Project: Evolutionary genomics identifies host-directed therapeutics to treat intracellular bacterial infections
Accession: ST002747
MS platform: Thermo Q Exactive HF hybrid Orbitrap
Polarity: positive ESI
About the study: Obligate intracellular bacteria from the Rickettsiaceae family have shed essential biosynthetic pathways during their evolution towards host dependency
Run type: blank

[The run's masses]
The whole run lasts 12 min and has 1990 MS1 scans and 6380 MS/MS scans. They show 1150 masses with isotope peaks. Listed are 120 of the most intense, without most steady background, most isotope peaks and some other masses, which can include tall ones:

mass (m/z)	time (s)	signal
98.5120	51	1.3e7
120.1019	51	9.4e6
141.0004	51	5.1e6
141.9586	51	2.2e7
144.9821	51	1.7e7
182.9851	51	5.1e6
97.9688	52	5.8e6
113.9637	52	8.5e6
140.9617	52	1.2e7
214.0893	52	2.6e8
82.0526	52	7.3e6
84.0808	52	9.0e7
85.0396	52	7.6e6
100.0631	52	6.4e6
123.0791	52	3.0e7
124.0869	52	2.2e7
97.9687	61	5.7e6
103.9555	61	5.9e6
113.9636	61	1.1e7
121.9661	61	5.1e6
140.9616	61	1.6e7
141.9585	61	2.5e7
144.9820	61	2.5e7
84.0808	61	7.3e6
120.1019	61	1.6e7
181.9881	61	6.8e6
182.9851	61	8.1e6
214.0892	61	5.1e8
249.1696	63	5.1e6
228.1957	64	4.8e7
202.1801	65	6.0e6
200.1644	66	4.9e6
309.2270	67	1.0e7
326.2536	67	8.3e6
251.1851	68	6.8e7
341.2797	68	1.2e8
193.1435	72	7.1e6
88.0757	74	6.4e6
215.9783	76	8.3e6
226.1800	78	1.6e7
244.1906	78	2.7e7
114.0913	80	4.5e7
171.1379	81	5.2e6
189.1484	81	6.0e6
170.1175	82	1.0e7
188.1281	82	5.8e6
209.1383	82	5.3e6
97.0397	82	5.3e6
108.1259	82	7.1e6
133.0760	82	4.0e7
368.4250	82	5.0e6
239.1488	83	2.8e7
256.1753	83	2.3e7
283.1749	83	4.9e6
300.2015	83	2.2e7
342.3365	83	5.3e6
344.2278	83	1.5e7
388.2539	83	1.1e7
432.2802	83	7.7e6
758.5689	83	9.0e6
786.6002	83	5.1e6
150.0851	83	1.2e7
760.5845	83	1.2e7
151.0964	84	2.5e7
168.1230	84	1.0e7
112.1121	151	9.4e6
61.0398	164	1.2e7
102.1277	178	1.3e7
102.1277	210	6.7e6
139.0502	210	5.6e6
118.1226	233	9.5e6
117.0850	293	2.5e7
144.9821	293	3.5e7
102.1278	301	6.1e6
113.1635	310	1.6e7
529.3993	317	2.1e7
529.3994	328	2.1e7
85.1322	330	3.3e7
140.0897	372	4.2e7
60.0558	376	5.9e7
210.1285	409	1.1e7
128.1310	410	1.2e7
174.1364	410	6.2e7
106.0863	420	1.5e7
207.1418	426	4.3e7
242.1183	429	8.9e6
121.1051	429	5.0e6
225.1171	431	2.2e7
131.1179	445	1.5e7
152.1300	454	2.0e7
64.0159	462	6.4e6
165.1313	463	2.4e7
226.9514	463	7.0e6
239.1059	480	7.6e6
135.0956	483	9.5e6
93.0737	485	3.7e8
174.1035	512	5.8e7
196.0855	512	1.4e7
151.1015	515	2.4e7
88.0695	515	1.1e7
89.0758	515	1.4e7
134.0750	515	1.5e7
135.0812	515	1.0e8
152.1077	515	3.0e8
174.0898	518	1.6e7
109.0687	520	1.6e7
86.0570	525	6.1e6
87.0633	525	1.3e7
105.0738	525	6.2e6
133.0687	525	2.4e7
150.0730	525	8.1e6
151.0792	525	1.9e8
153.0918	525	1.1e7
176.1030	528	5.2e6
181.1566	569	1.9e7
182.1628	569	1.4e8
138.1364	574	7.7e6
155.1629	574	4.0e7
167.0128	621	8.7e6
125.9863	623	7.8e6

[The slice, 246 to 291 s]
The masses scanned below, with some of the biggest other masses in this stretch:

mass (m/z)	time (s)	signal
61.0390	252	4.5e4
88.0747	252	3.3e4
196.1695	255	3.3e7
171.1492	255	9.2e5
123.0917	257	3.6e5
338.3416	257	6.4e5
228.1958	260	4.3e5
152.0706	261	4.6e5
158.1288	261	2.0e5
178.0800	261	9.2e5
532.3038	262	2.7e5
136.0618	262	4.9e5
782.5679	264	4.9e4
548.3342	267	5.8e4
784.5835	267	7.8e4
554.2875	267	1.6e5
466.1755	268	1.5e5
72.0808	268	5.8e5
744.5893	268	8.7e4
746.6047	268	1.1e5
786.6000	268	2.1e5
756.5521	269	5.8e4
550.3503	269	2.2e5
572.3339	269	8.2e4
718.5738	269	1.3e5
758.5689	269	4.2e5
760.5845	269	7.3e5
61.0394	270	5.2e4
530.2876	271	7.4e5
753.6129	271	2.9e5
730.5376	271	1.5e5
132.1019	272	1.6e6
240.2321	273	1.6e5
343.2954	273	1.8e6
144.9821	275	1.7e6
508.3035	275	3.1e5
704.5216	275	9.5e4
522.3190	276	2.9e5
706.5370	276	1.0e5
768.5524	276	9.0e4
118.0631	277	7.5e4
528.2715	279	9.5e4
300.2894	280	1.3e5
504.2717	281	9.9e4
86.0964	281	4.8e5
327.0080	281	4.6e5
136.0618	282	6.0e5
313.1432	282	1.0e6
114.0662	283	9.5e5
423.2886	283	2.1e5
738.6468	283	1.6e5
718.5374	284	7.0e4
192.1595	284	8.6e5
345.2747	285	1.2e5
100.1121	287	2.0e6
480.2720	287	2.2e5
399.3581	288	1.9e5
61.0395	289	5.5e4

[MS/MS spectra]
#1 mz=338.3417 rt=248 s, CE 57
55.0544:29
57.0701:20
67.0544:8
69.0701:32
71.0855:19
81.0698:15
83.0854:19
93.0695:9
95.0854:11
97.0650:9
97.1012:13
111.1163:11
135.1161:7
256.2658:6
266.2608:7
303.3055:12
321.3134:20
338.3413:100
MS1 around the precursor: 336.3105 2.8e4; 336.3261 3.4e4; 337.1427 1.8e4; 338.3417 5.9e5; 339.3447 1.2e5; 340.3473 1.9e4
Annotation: [M+H]+ of FA 22:1 amide, C22H43NO.
Fragment ions: 55.0544 = C4H7+ | 57.0701 = C4H9+ | 67.0544 = C5H7+ | 69.0701 = C5H9+ | 71.0855 = C5H11+ | 81.0698 = C6H9+ | 83.0854 = C6H11+ | 93.0695 = C7H9+ | 95.0854 = C7H11+ | 97.0650 = C6H9O+ | 97.1012 = C7H13+ | 111.1163 = C8H15+ | 135.1161 = C10H15+ | 303.3055 = C22H39+ (H2O + NH3 lost) | 338.3413 = C22H44NO+ (precursor)

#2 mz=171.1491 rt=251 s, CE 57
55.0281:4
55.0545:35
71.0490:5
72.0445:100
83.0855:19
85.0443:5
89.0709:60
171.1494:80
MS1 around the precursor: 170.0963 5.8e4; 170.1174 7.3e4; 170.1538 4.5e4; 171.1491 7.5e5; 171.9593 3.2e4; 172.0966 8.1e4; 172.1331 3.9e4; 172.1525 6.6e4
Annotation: Ion C9H19N2O+, likely [M+H]+ of C9H18N2O; structure open.
Ranked candidates for C9H18N2O [M+H]+: 3-Cyclohexyl-1,1-dimethylurea, CN(C)C(=O)NC1CCCCC1: 0.28 | other: 0.72
Fragment ions: 55.0281 = C2H3N2+ | 55.0545 = C4H7+ | 71.0490 = C4H7O+ | 72.0445 = C3H6NO+ (C6H13N lost) | 83.0855 = C6H11+ (C3H8N2O lost) | 89.0709 = C3H9N2O+ (C6H10 lost) | 171.1494 = C9H19N2O+ (precursor)

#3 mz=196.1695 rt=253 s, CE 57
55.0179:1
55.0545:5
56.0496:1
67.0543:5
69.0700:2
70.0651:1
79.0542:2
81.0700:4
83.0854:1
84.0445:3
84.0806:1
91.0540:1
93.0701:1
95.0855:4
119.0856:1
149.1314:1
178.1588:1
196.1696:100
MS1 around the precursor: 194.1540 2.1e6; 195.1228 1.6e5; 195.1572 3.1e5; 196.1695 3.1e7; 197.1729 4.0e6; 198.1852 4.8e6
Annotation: Composition C12H22NO+; not identified further.
Fragment ions: 55.0179 = C3H3O+ | 55.0545 = C4H7+ | 56.0496 = C3H6N+ | 67.0543 = C5H7+ | 69.0700 = C5H9+ | 70.0651 = C4H8N+ | 79.0542 = C6H7+ | 81.0700 = C6H9+ | 83.0854 = C6H11+ | 84.0445 = C4H6NO+ | 84.0806 = C5H10N+ | 91.0540 = C7H7+ | 93.0701 = C7H9+ | 95.0855 = C7H11+ | 119.0856 = C9H11+ | 178.1588 = C12H20N+ (H2O lost) | 196.1696 = C12H22NO+ (precursor)

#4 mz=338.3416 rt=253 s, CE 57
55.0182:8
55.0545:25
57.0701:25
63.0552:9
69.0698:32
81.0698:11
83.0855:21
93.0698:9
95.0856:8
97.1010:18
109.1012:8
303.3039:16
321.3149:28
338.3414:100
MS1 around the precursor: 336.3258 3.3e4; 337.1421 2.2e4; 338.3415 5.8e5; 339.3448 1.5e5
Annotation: Composition C22H44NO+; not identified further.
Fragment ions: 55.0182 = C3H3O+ | 55.0545 = C4H7+ | 57.0701 = C4H9+ | 69.0698 = C5H9+ | 81.0698 = C6H9+ | 83.0855 = C6H11+ | 93.0698 = C7H9+ | 95.0856 = C7H11+ | 97.1010 = C7H13+ | 109.1012 = C8H13+ | 303.3039 = C22H39+ (H2O + NH3 lost) | 321.3149 = C22H41O+ (NH3 lost) | 338.3414 = C22H44NO+ (precursor)

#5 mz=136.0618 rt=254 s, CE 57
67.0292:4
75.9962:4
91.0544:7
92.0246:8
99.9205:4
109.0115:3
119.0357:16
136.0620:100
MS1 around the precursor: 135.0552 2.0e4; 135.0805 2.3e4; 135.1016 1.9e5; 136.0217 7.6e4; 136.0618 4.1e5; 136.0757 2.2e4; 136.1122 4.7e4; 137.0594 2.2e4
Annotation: Composition C5H6N5+; not identified further. Likely class: Imidazopyrimidines.
Fragment ions: 67.0292 = C3H3N2+ (C2H3N3 lost) | 92.0246 = C4H2N3+ (CH4N2 lost) | 119.0357 = C5H3N4+ (NH3 lost) | 136.0620 = C5H6N5+ (precursor)

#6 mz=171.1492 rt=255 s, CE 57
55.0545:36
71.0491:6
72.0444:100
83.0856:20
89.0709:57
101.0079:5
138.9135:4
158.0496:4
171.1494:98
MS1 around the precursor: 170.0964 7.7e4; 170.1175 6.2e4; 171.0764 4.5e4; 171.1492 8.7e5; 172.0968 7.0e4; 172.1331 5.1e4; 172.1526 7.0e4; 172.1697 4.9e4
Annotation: Ion C9H19N2O+, likely [M+H]+ of C9H18N2O; structure open.
Ranked candidates for C9H18N2O [M+H]+: 3-Cyclohexyl-1,1-dimethylurea, CN(C)C(=O)NC1CCCCC1: 0.27 | other: 0.73
Fragment ions: 55.0545 = C4H7+ | 71.0491 = C4H7O+ | 72.0444 = C3H6NO+ (C6H13N lost) | 83.0856 = C6H11+ (C3H8N2O lost) | 89.0709 = C3H9N2O+ (C6H10 lost) | 171.1494 = C9H19N2O+ (precursor)

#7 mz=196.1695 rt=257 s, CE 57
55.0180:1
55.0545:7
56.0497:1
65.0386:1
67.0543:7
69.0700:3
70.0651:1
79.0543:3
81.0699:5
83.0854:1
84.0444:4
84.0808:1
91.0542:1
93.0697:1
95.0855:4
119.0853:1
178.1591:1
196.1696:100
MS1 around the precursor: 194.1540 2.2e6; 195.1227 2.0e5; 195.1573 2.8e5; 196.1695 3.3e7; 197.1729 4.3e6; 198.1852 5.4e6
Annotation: Ion C12H22NO+, likely [M+H]+ of C12H21NO; structure open.
Ranked candidates for C12H21NO [M+H]+: 5-[(E)-oct-1-enyl]pyrrolidin-2-one, CCCCCCC=CC1CCC(=O)N1: 0.17 | other: 0.83
Fragment ions: 55.0180 = C3H3O+ | 55.0545 = C4H7+ | 56.0497 = C3H6N+ | 65.0386 = C5H5+ | 67.0543 = C5H7+ | 69.0700 = C5H9+ | 70.0651 = C4H8N+ | 79.0543 = C6H7+ | 81.0699 = C6H9+ | 83.0854 = C6H11+ | 84.0444 = C4H6NO+ | 84.0808 = C5H10N+ | 91.0542 = C7H7+ | 93.0697 = C7H9+ | 95.0855 = C7H11+ | 119.0853 = C9H11+ | 178.1591 = C12H20N+ (H2O lost) | 196.1696 = C12H22NO+ (precursor)

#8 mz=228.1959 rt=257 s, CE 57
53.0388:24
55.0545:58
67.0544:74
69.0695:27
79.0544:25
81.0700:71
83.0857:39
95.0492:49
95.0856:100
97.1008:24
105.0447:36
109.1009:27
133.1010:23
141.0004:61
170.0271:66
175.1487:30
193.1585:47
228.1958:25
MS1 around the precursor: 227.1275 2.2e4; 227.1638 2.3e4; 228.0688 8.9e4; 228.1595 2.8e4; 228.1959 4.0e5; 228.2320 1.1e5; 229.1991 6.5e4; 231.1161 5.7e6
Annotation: Composition C13H26NO2+; not identified further.
Fragment ions: 53.0388 = C4H5+ | 55.0545 = C4H7+ | 67.0544 = C5H7+ | 69.0695 = C5H9+ | 79.0544 = C6H7+ | 81.0700 = C6H9+ | 83.0857 = C6H11+ | 95.0492 = C6H7O+ | 95.0856 = C7H11+ | 97.1008 = C7H13+ | 109.1009 = C8H13+ | 133.1010 = C10H13+ | 175.1487 = C13H19+ (2 H2O + NH3 lost) | 193.1585 = C13H21O+ (H2O + NH3 lost) | 228.1958 = C13H26NO2+ (precursor)

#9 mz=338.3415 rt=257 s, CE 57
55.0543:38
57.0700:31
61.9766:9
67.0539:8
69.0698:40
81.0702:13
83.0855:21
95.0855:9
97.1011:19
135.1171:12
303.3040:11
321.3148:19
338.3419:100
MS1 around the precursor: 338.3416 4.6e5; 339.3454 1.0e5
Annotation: Composition C22H44NO+; not identified further.
Fragment ions: 55.0543 = C4H7+ | 57.0700 = C4H9+ | 67.0539 = C5H7+ | 69.0698 = C5H9+ | 81.0702 = C6H9+ | 83.0855 = C6H11+ | 95.0855 = C7H11+ | 97.1011 = C7H13+ | 135.1171 = C10H15+ | 303.3040 = C22H39+ (H2O + NH3 lost) | 321.3148 = C22H41O+ (NH3 lost) | 338.3419 = C22H44NO+ (precursor)

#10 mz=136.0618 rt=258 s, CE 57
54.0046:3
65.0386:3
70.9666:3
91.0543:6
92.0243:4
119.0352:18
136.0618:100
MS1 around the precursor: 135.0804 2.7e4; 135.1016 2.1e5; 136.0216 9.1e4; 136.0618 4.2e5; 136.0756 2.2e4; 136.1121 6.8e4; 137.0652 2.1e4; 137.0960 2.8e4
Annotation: Composition C5H6N5+; not identified further.
Fragment ions: 92.0243 = C4H2N3+ (CH4N2 lost) | 119.0352 = C5H3N4+ (NH3 lost) | 136.0618 = C5H6N5+ (precursor)

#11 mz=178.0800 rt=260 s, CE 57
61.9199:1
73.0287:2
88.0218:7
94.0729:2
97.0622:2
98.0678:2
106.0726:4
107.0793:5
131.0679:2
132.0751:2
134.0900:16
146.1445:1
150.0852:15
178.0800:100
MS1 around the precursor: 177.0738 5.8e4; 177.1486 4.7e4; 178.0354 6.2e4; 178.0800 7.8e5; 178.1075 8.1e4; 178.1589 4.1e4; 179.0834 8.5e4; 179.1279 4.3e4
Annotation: Losses from the precursor: CO to 150.0852, CO2 to 134.0900, CH2O2 to 132.0751. No formula scored well. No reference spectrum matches.

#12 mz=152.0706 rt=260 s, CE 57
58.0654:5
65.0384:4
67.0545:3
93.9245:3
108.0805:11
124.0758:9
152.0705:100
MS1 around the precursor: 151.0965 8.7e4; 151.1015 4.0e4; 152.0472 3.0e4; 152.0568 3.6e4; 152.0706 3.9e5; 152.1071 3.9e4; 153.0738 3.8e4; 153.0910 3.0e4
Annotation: Composition C8H10NO2+; not identified further. Likely class: Pyridines and derivatives.
Fragment ions: 65.0384 = C5H5+ (C3H5NO2 lost) | 67.0545 = C5H7+ (C3H3NO2 lost) | 108.0805 = C7H10N+ (CO2 lost) | 124.0758 = C7H10NO+ (CO lost) | 152.0705 = C8H10NO2+ (precursor)

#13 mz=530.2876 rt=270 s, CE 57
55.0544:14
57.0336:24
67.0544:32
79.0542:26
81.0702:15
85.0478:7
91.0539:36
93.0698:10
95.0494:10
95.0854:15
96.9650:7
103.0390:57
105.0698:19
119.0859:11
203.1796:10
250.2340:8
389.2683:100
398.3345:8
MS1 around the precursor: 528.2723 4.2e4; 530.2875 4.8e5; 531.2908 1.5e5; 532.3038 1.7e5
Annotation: Composition C26H45NO8P+; not identified further. Likely class: Glycerophospholipids.
Fragment ions: 55.0544 = C4H7+ | 57.0336 = C3H5O+ | 67.0544 = C5H7+ | 79.0542 = C6H7+ | 81.0702 = C6H9+ | 91.0539 = C7H7+ | 93.0698 = C7H9+ | 95.0494 = C6H7O+ | 95.0854 = C7H11+ | 103.0390 = C4H7O3+ | 105.0698 = C8H9+ | 119.0859 = C9H11+ | 203.1796 = C15H23+ | 389.2683 = C24H37O4+

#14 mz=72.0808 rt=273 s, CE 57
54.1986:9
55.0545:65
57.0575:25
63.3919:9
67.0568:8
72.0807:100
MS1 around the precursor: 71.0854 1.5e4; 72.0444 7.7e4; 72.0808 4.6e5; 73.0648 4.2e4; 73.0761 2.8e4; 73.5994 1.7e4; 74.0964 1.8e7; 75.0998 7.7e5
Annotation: Ion C4H10N+, likely [M+H]+ of C4H9N; structure open.
Ranked candidates for C4H9N [M+H]+: Pyrrolidine, C1CCNC1: 0.15 | other: 0.85
Fragment ions: 55.0545 = C4H7+ (NH3 lost) | 72.0807 = C4H10N+ (precursor)

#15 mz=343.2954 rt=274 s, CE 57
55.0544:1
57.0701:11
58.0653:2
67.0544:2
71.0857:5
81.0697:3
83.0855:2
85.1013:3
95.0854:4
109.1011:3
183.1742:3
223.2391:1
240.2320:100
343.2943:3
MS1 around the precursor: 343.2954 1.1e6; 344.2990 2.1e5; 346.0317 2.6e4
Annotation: C19H38N2O3, seen as [M+H]+. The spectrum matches Lauramidopropyl betaine, CCCCCCCCCCCC(=O)NCCC[N+](C)(C)CC(=O)[O-] (MSI level 2). Chain, branch and double-bond positions are not determined. Class: Carboxylic acids and derivatives.
Fragment ions: 57.0701 = C4H9+ | 58.0653 = C3H8N+ | 67.0544 = C5H7+ | 71.0857 = C5H11+ | 81.0697 = C6H9+ | 83.0855 = C6H11+ | 85.1013 = C6H13+ | 95.0854 = C7H11+ | 109.1011 = C8H13+ | 183.1742 = C12H23O+ | 240.2320 = C15H30NO+ | 343.2943 = C19H39N2O3+ (precursor)

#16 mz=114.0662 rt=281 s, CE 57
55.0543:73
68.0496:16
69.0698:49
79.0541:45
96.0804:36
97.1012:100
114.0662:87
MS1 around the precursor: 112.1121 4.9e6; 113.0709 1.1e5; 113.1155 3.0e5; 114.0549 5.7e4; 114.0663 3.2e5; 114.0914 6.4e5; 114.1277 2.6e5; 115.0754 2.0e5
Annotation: Ion formula probably C4H8N3O+. The spectrum may be mixed.

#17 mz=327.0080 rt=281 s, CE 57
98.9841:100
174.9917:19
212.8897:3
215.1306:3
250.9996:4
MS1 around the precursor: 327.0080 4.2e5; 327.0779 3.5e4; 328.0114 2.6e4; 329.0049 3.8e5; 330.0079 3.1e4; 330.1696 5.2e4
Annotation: Ion formula probably C9H19Cl3O4P+.
Ranked candidates for C9H18Cl3O4P [M+H]+: Tris(2-chloropropyl) phosphate, CC(Cl)COP(=O)(OCC(C)Cl)OCC(C)Cl: 0.39 | Tris(1-chloro-2-propyl)phosphate, CC(CCl)OP(=O)(OC(C)CCl)OC(C)CCl: 0.17 | bis(1-chloropropan-2-yl) 2-chloropropyl phosphate, CC(Cl)COP(=O)(OC(C)CCl)OC(C)CCl: 0.06 | 1-chloropropan-2-yl bis(2-chloropropyl) phosphate, CC(Cl)COP(=O)(OCC(C)Cl)OC(C)CCl: 0.04 | Tris(3-chloropropyl) phosphate, O=P(OCCCCl)(OCCCCl)OCCCCl: 0.04 | other: 0.30

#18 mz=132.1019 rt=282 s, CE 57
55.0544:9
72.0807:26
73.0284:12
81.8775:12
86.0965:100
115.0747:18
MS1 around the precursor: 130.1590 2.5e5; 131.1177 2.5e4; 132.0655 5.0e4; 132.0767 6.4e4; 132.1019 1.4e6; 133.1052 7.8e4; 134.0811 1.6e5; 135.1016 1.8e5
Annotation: Ion C6H14NO2+, likely [M+H]+ of C6H13NO2; structure open. Likely class: Carboxylic acids and derivatives.
Ranked candidates for C6H13NO2 [M+H]+: Leucine, CC(C)CC(N)C(=O)O: 0.10 | other: 0.90
Fragment ions: 55.0544 = C4H7+ (C2H7NO2 lost) | 72.0807 = C4H10N+ (C2H4O2 lost) | 73.0284 = C3H5O2+ (C3H9N lost) | 86.0965 = C5H12N+ (CH2O2 lost) | 115.0747 = C6H11O2+ (NH3 lost)

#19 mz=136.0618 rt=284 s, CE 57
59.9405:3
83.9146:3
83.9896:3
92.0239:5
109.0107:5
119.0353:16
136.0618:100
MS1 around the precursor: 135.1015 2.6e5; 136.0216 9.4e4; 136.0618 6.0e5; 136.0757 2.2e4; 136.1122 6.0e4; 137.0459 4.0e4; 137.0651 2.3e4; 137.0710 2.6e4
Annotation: Composition C5H6N5+; not identified further. Likely class: Imidazopyrimidines. This scan alone may not settle the call.
Fragment ions: 92.0239 = C4H2N3+ (CH4N2 lost) | 119.0353 = C5H3N4+ (NH3 lost) | 136.0618 = C5H6N5+ (precursor)

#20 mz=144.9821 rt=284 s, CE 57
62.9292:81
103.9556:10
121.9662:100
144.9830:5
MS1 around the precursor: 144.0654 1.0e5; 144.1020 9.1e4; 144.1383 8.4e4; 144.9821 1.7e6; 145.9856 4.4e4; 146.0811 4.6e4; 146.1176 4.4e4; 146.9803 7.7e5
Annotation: Reads as inorganic or metal-containing ion.

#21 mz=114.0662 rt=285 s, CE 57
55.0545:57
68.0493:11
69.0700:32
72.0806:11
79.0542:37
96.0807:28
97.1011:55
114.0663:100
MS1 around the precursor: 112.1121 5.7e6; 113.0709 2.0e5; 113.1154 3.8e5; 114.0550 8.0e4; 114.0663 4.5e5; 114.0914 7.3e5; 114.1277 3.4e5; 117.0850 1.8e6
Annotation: Ion formula probably C4H8N3O+. The spectrum may be mixed.

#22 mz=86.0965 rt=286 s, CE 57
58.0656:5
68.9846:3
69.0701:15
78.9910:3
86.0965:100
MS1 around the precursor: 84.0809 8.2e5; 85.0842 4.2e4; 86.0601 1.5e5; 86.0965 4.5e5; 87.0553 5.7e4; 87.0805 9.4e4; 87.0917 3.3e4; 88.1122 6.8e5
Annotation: Ion C5H12N+, likely [M+H]+ of C5H11N; structure open.
Ranked candidates for C5H11N [M+H]+: Piperidine, C1CCNCC1: 0.15 | 3-methylbut-3-en-2-amine, C=C(C)C(C)N: 0.04 | 3-methylbut-1-en-1-amine, CC(C)C=CN: 0.03 | other: 0.78
Fragment ions: 58.0656 = C3H8N+ (C2H4 lost) | 69.0701 = C5H9+ (NH3 lost) | 86.0965 = C5H12N+ (precursor)

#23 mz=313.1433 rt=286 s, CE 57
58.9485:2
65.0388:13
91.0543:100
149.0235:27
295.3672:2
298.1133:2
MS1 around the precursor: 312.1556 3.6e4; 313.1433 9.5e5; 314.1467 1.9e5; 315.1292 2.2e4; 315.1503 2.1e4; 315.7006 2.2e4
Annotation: [M+H]+ of C19H20O4; probably Benzyl butyl phthalate, CCCCOC(=O)c1ccccc1C(=O)OCc1ccccc1 or a near isomer. Likely class: Benzene and substituted derivatives.
Fragment ions: 65.0388 = C5H5+ | 91.0543 = C7H7+ | 149.0235 = C8H5O3+

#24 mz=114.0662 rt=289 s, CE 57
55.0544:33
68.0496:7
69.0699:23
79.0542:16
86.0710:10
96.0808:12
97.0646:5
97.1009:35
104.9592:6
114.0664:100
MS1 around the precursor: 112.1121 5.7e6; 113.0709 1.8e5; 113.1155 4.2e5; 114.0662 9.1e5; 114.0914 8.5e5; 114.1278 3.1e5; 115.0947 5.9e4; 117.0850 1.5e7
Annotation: Ion formula probably C4H8N3O+. This scan alone may not settle the call. The spectrum may be mixed.

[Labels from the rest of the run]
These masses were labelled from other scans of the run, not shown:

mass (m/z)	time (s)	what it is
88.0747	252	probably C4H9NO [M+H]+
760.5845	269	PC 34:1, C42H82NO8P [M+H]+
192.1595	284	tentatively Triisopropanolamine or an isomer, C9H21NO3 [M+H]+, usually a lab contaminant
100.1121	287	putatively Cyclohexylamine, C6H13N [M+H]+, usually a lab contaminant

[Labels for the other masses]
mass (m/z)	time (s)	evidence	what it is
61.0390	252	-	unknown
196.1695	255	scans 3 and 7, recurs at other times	probably C12H21NO [M+H]+ (perhaps background, or a peak's tail)
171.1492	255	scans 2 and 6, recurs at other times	probably C9H18N2O [M+H]+ (perhaps background, or a peak's tail)
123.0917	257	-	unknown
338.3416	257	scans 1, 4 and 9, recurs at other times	FA 22:1 amide, C22H43NO [M+H]+, usually a lab contaminant (perhaps background, or a peak's tail)
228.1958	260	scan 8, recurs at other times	C13H26NO2+ (perhaps background, or a peak's tail)
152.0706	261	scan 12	C8H10NO2+
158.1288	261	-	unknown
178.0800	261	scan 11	unknown
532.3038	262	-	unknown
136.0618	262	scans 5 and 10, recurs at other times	C5H6N5+ (perhaps background, or a peak's tail)
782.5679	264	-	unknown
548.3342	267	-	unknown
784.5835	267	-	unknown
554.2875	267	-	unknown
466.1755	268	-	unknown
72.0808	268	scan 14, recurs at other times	probably C4H9N [M+H]+ (perhaps background, or a peak's tail)
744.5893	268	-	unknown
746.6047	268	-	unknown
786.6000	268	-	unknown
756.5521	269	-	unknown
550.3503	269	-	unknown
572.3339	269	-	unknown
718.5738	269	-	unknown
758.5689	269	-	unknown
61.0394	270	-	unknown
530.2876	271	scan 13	C26H45NO8P+
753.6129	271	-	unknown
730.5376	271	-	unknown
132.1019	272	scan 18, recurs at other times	probably C6H13NO2 [M+H]+ (perhaps background, or a peak's tail)
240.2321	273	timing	probably an in-source fragment of the molecule that gives 343.2954 (putatively Lauramidopropyl betaine or an isomer), usually a lab contaminant
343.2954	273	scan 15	putatively Lauramidopropyl betaine or an isomer, C19H38N2O3 [M+H]+, usually a lab contaminant
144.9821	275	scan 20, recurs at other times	probably an inorganic or metal-containing ion (perhaps background, or a peak's tail)
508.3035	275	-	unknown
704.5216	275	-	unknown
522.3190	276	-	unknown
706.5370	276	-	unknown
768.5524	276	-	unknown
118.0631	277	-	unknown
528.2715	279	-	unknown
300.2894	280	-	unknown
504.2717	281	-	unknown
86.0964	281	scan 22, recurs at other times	probably C5H11N [M+H]+ (perhaps background, or a peak's tail)
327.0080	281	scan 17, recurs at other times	tentatively C9H19Cl3O4P+ (perhaps background, or a peak's tail)
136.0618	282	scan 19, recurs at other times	probably C5H6N5+ (perhaps background, or a peak's tail)
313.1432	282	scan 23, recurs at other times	likely Benzyl butyl phthalate or an isomer, C19H20O4 [M+H]+, usually a lab contaminant (perhaps background, or a peak's tail)
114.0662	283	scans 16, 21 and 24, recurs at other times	tentatively C4H8N3O+ (the spectrum may be mixed) (perhaps background, or a peak's tail)
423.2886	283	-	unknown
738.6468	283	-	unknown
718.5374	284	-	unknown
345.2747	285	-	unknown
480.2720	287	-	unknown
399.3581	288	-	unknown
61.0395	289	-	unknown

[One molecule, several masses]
- At 273 s, 2 masses probably come from one molecule, putatively Lauramidopropyl betaine or an isomer (C19H38N2O3), usually a lab contaminant: 343.2954 [M+H]+ and 240.2321 fragment.